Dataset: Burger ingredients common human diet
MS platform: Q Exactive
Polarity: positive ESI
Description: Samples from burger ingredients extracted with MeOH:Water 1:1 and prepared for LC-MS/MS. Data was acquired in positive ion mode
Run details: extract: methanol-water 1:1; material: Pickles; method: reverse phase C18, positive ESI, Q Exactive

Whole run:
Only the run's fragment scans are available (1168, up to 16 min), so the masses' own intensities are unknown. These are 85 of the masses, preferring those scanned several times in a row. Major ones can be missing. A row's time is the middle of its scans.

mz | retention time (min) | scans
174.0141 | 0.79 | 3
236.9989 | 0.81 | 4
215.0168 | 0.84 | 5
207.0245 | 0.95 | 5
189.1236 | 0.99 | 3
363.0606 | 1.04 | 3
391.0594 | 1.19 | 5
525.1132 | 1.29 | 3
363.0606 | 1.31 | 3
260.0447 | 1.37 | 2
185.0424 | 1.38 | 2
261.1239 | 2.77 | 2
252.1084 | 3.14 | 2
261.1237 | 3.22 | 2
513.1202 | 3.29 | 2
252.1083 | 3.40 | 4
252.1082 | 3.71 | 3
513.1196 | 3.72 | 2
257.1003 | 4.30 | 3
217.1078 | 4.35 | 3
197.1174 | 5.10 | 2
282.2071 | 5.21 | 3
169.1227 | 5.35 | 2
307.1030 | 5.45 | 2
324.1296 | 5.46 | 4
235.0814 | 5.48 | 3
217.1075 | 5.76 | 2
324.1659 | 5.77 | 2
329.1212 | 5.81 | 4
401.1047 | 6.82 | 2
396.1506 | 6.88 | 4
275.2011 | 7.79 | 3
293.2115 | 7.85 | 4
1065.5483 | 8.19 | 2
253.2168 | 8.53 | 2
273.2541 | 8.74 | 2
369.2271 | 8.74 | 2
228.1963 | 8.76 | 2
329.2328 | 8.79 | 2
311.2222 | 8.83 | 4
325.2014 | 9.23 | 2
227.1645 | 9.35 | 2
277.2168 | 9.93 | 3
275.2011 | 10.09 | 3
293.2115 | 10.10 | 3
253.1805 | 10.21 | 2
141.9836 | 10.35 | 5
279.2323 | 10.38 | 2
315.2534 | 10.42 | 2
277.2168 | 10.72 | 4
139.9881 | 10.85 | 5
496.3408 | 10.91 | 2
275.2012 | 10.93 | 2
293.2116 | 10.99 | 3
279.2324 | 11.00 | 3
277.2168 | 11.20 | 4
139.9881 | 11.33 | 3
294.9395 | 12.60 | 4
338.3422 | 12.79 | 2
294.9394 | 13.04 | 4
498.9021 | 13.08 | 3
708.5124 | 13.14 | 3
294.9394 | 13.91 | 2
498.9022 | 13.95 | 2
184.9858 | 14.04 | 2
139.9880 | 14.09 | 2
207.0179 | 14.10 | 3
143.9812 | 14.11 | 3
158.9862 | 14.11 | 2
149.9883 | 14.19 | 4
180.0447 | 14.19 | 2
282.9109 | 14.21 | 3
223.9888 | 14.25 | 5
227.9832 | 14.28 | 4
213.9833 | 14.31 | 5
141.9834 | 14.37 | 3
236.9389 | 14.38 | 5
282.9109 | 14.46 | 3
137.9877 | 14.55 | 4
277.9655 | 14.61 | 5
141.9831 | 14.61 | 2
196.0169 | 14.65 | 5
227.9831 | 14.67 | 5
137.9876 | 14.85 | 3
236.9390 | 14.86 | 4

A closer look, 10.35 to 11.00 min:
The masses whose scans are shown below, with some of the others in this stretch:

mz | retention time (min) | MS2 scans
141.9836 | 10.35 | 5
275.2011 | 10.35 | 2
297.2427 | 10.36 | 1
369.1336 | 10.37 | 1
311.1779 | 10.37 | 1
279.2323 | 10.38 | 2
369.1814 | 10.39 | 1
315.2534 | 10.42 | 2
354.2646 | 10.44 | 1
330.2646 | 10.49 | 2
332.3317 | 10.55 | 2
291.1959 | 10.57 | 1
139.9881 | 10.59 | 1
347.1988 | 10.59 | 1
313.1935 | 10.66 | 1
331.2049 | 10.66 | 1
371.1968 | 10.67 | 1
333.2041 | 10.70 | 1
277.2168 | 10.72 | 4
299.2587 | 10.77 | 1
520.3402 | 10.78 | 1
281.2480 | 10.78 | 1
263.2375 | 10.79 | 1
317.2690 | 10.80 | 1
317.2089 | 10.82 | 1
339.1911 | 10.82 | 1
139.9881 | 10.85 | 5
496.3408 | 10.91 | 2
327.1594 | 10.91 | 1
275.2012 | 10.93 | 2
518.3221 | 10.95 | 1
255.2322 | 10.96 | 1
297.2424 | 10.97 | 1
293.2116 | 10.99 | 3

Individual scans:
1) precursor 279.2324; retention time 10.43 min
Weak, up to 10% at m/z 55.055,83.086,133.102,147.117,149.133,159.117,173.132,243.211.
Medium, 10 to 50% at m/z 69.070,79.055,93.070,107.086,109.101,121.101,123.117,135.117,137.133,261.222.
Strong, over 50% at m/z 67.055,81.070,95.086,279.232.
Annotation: Ion formula C18H31O2+; adduct and structure open.
Fragment ions: 55.055 C4H7+; 67.055 C5H7+; 69.070 C5H9+; 79.055 C6H7+; 81.070 C6H9+; 83.086 C6H11+; 93.070 C7H9+; 95.086 C7H11+; 107.086 C8H11+; 109.101 C8H13+; 121.101 C9H13+; 123.117 C9H15+; 133.102 C10H13+; 135.117 C10H15+; 137.133 C10H17+; 147.117 C11H15+; 149.133 C11H17+; 243.211 C18H27+ loss of 2 H2O; 261.222 C18H29O+ loss of H2O; 279.232 C18H31O2+ (precursor)

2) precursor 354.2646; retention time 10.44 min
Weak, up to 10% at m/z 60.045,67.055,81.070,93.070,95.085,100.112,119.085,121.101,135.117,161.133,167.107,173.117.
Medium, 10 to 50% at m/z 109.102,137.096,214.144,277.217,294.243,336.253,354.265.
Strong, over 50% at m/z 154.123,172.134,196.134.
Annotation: Ion formula C20H36NO4+; adduct and structure open.
Fragment ions: 67.055 C5H7+; 81.070 C6H9+; 95.085 C7H11+; 100.112 C6H14N+; 109.102 C8H13+; 119.085 C9H11+; 121.101 C9H13+; 135.117 C10H15+; 137.096 C9H13O+; 154.123 C9H16NO+; 167.107 C10H15O2+; 172.134 C9H18NO2+; 196.134 C11H18NO2+; 214.144 C11H20NO3+; 277.217 C18H29O2+ loss of C2H7NO2; 294.243 C18H32NO2+ loss of C2H4O2; 336.253 C20H34NO3+ loss of H2O; 354.265 C20H36NO4+ (precursor)

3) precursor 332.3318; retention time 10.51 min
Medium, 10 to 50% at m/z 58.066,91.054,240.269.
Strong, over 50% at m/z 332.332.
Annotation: Benzyl-dimethyl-tetradecylammonium, CCCCCCCCCCCCCC[N+](C)(C)Cc1ccccc1 or a close isomer (C23H42N, [M]+).
Fragment ions: 58.066 C3H8N+; 91.054 C7H7+; 240.269 C16H34N+ loss of C7H8; 332.332 C23H42N+ (precursor)

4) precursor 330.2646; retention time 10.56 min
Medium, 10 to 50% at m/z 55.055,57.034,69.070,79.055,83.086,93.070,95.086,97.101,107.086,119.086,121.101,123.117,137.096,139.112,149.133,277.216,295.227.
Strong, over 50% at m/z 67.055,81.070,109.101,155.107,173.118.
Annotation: Ion formula C18H36NO4+; adduct and structure open.
Fragment ions: 55.055 C4H7+; 57.034 C3H5O+; 67.055 C5H7+; 69.070 C5H9+; 79.055 C6H7+; 81.070 C6H9+; 83.086 C6H11+; 93.070 C7H9+; 95.086 C7H11+; 97.101 C7H13+; 107.086 C8H11+; 109.101 C8H13+; 119.086 C9H11+; 121.101 C9H13+; 123.117 C9H15+; 137.096 C9H13O+; 139.112 C9H15O+; 149.133 C11H17+; 155.107 C9H15O2+; 173.118 C9H17O3+; 277.216 C18H29O2+ loss of 2 H2O + NH3; 295.227 C18H31O3+ loss of H2O + NH3

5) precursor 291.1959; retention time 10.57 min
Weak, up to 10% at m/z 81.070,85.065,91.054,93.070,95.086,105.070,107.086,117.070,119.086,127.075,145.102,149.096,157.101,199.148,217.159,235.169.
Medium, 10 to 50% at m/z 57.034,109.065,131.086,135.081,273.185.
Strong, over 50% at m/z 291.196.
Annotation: Ion formula C18H27O3+; adduct and structure open.
Fragment ions: 57.034 C3H5O+; 81.070 C6H9+; 85.065 C5H9O+; 91.054 C7H7+; 93.070 C7H9+; 95.086 C7H11+; 105.070 C8H9+; 107.086 C8H11+; 109.065 C7H9O+; 117.070 C9H9+; 119.086 C9H11+; 127.075 C7H11O2+; 131.086 C10H11+; 135.081 C9H11O+; 145.102 C11H13+; 149.096 C10H13O+; 157.101 C12H13+; 199.148 C15H19+ loss of C3H8O3; 217.159 C15H21O+ loss of C3H6O2; 235.169 C15H23O2+ loss of C3H4O; 273.185 C18H25O2+ loss of H2O; 291.196 C18H27O3+ (precursor)

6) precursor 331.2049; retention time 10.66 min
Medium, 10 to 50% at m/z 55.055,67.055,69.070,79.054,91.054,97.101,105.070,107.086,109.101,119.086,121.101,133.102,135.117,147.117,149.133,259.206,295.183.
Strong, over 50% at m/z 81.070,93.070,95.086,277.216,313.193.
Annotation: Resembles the [M+H-H2O]+ spectrum of FA 18:1;O2 (m/z 297.2424); the precursor differs by +Cl -H. That gives C18H32ClO3+. The scaffold is a hypothesis.
Fragment ions: 55.055 C4H7+; 67.055 C5H7+; 69.070 C5H9+; 79.054 C6H7+; 81.070 C6H9+; 91.054 C7H7+; 93.070 C7H9+; 95.086 C7H11+; 97.101 C7H13+; 105.070 C8H9+; 107.086 C8H11+; 109.101 C8H13+; 119.086 C9H11+; 121.101 C9H13+; 133.102 C10H13+; 135.117 C10H15+; 147.117 C11H15+; 149.133 C11H17+; 295.183 C18H28ClO+ loss of 2 H2O; 313.193 C18H30ClO2+ loss of H2O

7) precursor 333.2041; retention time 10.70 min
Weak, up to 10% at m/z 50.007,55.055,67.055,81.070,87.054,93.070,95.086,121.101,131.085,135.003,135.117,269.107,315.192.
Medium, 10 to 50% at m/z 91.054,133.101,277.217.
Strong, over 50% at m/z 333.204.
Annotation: Ion formula C18H30NaO4+; adduct and structure open. This ion alone may not settle the call.
Fragment ions: 55.055 C4H7+; 67.055 C5H7+; 81.070 C6H9+; 91.054 C7H7+; 93.070 C7H9+; 95.086 C7H11+; 121.101 C9H13+; 131.085 C10H11+; 133.101 C10H13+; 135.117 C10H15+; 333.204 C18H30NaO4+ (precursor)

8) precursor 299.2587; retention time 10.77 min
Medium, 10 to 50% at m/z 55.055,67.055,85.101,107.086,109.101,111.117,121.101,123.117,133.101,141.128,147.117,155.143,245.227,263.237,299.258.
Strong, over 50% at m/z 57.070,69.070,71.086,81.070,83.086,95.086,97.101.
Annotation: Ion formula C18H35O3+; adduct and structure open.
Fragment ions: 55.055 C4H7+; 57.070 C4H9+; 67.055 C5H7+; 69.070 C5H9+; 71.086 C5H11+; 81.070 C6H9+; 83.086 C6H11+; 85.101 C6H13+; 95.086 C7H11+; 97.101 C7H13+; 107.086 C8H11+; 109.101 C8H13+; 111.117 C8H15+; 121.101 C9H13+; 123.117 C9H15+; 133.101 C10H13+; 141.128 C9H17O+; 147.117 C11H15+; 155.143 C10H19O+; 245.227 C18H29+ loss of 3 H2O; 263.237 C18H31O+ loss of 2 H2O; 299.258 C18H35O3+ (precursor)

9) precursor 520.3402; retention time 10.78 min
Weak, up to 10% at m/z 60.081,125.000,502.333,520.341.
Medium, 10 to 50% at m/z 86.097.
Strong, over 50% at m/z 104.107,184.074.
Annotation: LPC 18:2, C26H50NO7P, [M+H]+; lysophosphatidylcholine by its class-specific fragments. Double-bond position and branching are not determined.
Fragment ions: 60.081 C3H10N+; 86.097 C5H12N+; 104.107 C5H14NO+; 125.000 C2H6O4P+; 184.074 C5H15NO4P+; 520.341 C26H51NO7P+ (precursor)

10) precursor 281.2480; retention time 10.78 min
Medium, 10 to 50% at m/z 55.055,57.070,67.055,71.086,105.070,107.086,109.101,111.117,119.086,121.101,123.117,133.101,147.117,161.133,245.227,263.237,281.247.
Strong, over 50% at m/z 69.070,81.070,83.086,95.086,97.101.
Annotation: Ion formula C18H33O2+; adduct and structure open.
Fragment ions: 55.055 C4H7+; 57.070 C4H9+; 67.055 C5H7+; 69.070 C5H9+; 71.086 C5H11+; 81.070 C6H9+; 83.086 C6H11+; 95.086 C7H11+; 97.101 C7H13+; 105.070 C8H9+; 107.086 C8H11+; 109.101 C8H13+; 111.117 C8H15+; 119.086 C9H11+; 121.101 C9H13+; 123.117 C9H15+; 133.101 C10H13+; 147.117 C11H15+; 245.227 C18H29+ loss of 2 H2O; 263.237 C18H31O+ loss of H2O; 281.247 C18H33O2+ (precursor)

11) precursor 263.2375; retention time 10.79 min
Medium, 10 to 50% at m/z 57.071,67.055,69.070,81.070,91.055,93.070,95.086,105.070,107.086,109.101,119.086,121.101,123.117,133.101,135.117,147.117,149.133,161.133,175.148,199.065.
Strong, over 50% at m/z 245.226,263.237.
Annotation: Ion formula C18H31O+; adduct and structure open.
Fragment ions: 57.071 C4H9+; 67.055 C5H7+; 69.070 C5H9+; 81.070 C6H9+; 91.055 C7H7+; 93.070 C7H9+; 95.086 C7H11+; 105.070 C8H9+; 107.086 C8H11+; 109.101 C8H13+; 119.086 C9H11+; 121.101 C9H13+; 123.117 C9H15+; 133.101 C10H13+; 135.117 C10H15+; 147.117 C11H15+; 149.133 C11H17+; 161.133 C12H17+; 175.148 C13H19+ loss of C5H12O; 245.226 C18H29+ loss of H2O; 263.237 C18H31O+ (precursor)

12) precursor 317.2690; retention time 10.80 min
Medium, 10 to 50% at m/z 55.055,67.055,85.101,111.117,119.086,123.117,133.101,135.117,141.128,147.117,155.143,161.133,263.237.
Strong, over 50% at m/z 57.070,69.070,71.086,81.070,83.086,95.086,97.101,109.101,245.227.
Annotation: C18H36O4, [M+H]+: 9,10-Dihydroxystearic acid or an isomer (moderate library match). CCCCCCCCC(O)C(O)CCCCCCCC(=O)O Shorthand FA 18:0;O2. Chain, branch and double-bond positions are not determined.
Fragment ions: 55.055 C4H7+; 57.070 C4H9+; 67.055 C5H7+; 69.070 C5H9+; 71.086 C5H11+; 81.070 C6H9+; 83.086 C6H11+; 95.086 C7H11+; 97.101 C7H13+; 109.101 C8H13+; 263.237 C18H31O+ loss of 3 H2O

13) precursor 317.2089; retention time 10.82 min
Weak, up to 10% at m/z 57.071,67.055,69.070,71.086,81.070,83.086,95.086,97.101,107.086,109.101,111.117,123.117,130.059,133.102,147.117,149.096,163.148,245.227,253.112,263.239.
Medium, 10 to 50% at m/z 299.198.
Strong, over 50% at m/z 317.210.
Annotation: Ion formula C18H30NaO3+; adduct and structure open. This ion alone may not settle the call.
Fragment ions: 57.071 C4H9+; 67.055 C5H7+; 69.070 C5H9+; 71.086 C5H11+; 81.070 C6H9+; 83.086 C6H11+; 95.086 C7H11+; 97.101 C7H13+; 107.086 C8H11+; 109.101 C8H13+; 111.117 C8H15+; 123.117 C9H15+; 133.102 C10H13+; 147.117 C11H15+; 149.096 C10H13O+; 163.148 C12H19+; 299.198 C18H28NaO2+ loss of H2O; 317.210 C18H30NaO3+ (precursor)

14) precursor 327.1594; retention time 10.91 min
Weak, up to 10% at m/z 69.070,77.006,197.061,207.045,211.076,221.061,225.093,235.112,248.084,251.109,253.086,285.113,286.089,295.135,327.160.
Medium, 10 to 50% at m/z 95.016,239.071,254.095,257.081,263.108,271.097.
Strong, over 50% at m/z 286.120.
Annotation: Ion formula C20H23O4+; adduct and structure open.
Fragment ions: 235.112 C17H15O+ loss of C3H8O3; 239.071 C15H11O3+ loss of C5H12O; 253.086 C16H13O3+ loss of C4H10O; 254.095 C16H14O3+•; 257.081 C15H13O4+ loss of C5H10; 263.108 C18H15O2+; 271.097 C16H15O4+ loss of C4H8; 285.113 C17H17O4+ loss of C3H6; 286.120 C17H18O4+•; 327.160 C20H23O4+ (precursor)

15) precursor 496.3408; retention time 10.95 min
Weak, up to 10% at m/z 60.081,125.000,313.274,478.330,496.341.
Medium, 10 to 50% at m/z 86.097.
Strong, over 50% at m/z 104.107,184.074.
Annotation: [M+H]+ of LPC 16:0, C24H50NO7P (rule-based lipid annotation).
Fragment ions: 60.081 C3H10N+; 86.097 C5H12N+; 104.107 C5H14NO+; 125.000 C2H6O4P+; 184.074 C5H15NO4P+; 496.341 C24H51NO7P+ (precursor)

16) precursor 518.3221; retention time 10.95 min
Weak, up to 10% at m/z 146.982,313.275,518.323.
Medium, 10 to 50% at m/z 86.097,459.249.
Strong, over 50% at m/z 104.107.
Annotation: Elutes with scan 15, and the two masses fit one molecule, C24H50NO7P, as [M+H]+ there and [M+Na]+ here. C24H50NO7P, seen as [M+Na]+: LPC 16:0.
Fragment ions: 86.097 C5H12N+; 104.107 C5H14NO+; 146.982 C2H5NaO4P+; 313.275 C19H37O3+; 459.249 C21H41NaO7P+ loss of C3H9N; 518.323 C24H50NNaO7P+ (precursor)

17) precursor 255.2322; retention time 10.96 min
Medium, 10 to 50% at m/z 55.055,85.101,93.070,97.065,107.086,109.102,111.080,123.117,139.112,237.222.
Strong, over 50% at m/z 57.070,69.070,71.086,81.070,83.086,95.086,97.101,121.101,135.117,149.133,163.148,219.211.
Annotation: Ion formula C16H31O2+; adduct and structure open.
Fragment ions: 55.055 C4H7+; 57.070 C4H9+; 69.070 C5H9+; 71.086 C5H11+; 81.070 C6H9+; 83.086 C6H11+; 85.101 C6H13+; 93.070 C7H9+; 95.086 C7H11+; 97.065 C6H9O+; 97.101 C7H13+; 107.086 C8H11+; 109.102 C8H13+; 111.080 C7H11O+; 121.101 C9H13+; 123.117 C9H15+; 135.117 C10H15+; 139.112 C9H15O+; 219.211 C16H27+ loss of 2 H2O; 237.222 C16H29O+ loss of H2O

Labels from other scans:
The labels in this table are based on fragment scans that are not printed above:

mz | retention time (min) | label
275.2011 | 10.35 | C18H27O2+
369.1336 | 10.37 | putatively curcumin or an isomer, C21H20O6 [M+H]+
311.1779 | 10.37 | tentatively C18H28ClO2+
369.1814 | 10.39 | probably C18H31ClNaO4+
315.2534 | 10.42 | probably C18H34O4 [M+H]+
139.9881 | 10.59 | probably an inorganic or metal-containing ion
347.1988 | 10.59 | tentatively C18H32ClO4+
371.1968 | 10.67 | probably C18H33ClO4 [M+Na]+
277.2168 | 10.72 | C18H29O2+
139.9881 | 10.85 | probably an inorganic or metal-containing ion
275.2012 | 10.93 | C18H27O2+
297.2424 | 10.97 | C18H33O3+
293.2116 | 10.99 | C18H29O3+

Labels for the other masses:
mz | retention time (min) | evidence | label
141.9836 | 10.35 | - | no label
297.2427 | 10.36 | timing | probably [M+H-H2O]+ of the molecule that gives 315.2534 (C18H34O4)
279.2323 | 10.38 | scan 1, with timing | probably [M+H-2H2O]+ of the molecule that gives 315.2534 (C18H34O4)
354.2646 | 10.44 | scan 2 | C20H36NO4+
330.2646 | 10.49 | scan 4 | C18H36NO4+
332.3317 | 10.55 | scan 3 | Benzyl-dimethyl-tetradecylammonium or an isomer, C23H42N [M]+, usually a lab contaminant
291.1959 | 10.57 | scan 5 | C18H27O3+
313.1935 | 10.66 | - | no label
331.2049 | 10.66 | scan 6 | C18H32ClO3+
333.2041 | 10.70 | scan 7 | probably C18H30NaO4+
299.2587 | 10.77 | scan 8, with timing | probably [M+H-H2O]+ of the molecule that gives 317.2690 (tentatively 9,10-Dihydroxystearic acid or an isomer)
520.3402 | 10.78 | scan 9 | LPC 18:2, C26H50NO7P [M+H]+
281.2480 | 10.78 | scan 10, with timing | probably [M+H-2H2O]+ of the molecule that gives 317.2690 (tentatively 9,10-Dihydroxystearic acid or an isomer)
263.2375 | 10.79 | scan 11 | C18H31O+
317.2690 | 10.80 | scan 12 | tentatively 9,10-Dihydroxystearic acid or an isomer, C18H36O4 [M+H]+
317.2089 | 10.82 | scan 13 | probably C18H30NaO3+
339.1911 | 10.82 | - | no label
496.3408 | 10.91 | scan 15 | LPC 16:0, C24H50NO7P [M+H]+
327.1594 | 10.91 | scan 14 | C20H23O4+
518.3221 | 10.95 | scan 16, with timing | probably [M+Na]+ of the molecule that gives 496.3408 (LPC 16:0)
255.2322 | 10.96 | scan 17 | C16H31O2+

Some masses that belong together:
- At 10.42 min, 3 masses probably come from one molecule, C18H34O4: 315.2534 [M+H]+, 297.2427 [M+H-H2O]+ and 279.2323 [M+H-2H2O]+.
- At 10.80 min, 3 masses probably come from one molecule, tentatively 9,10-Dihydroxystearic acid or an isomer (C18H36O4): 317.2690 [M+H]+, 299.2587 [M+H-H2O]+ and 281.2480 [M+H-2H2O]+.
- At 10.91 min, 2 masses probably come from one molecule, LPC 16:0 (C24H50NO7P): 496.3408 [M+H]+ and 518.3221 [M+Na]+.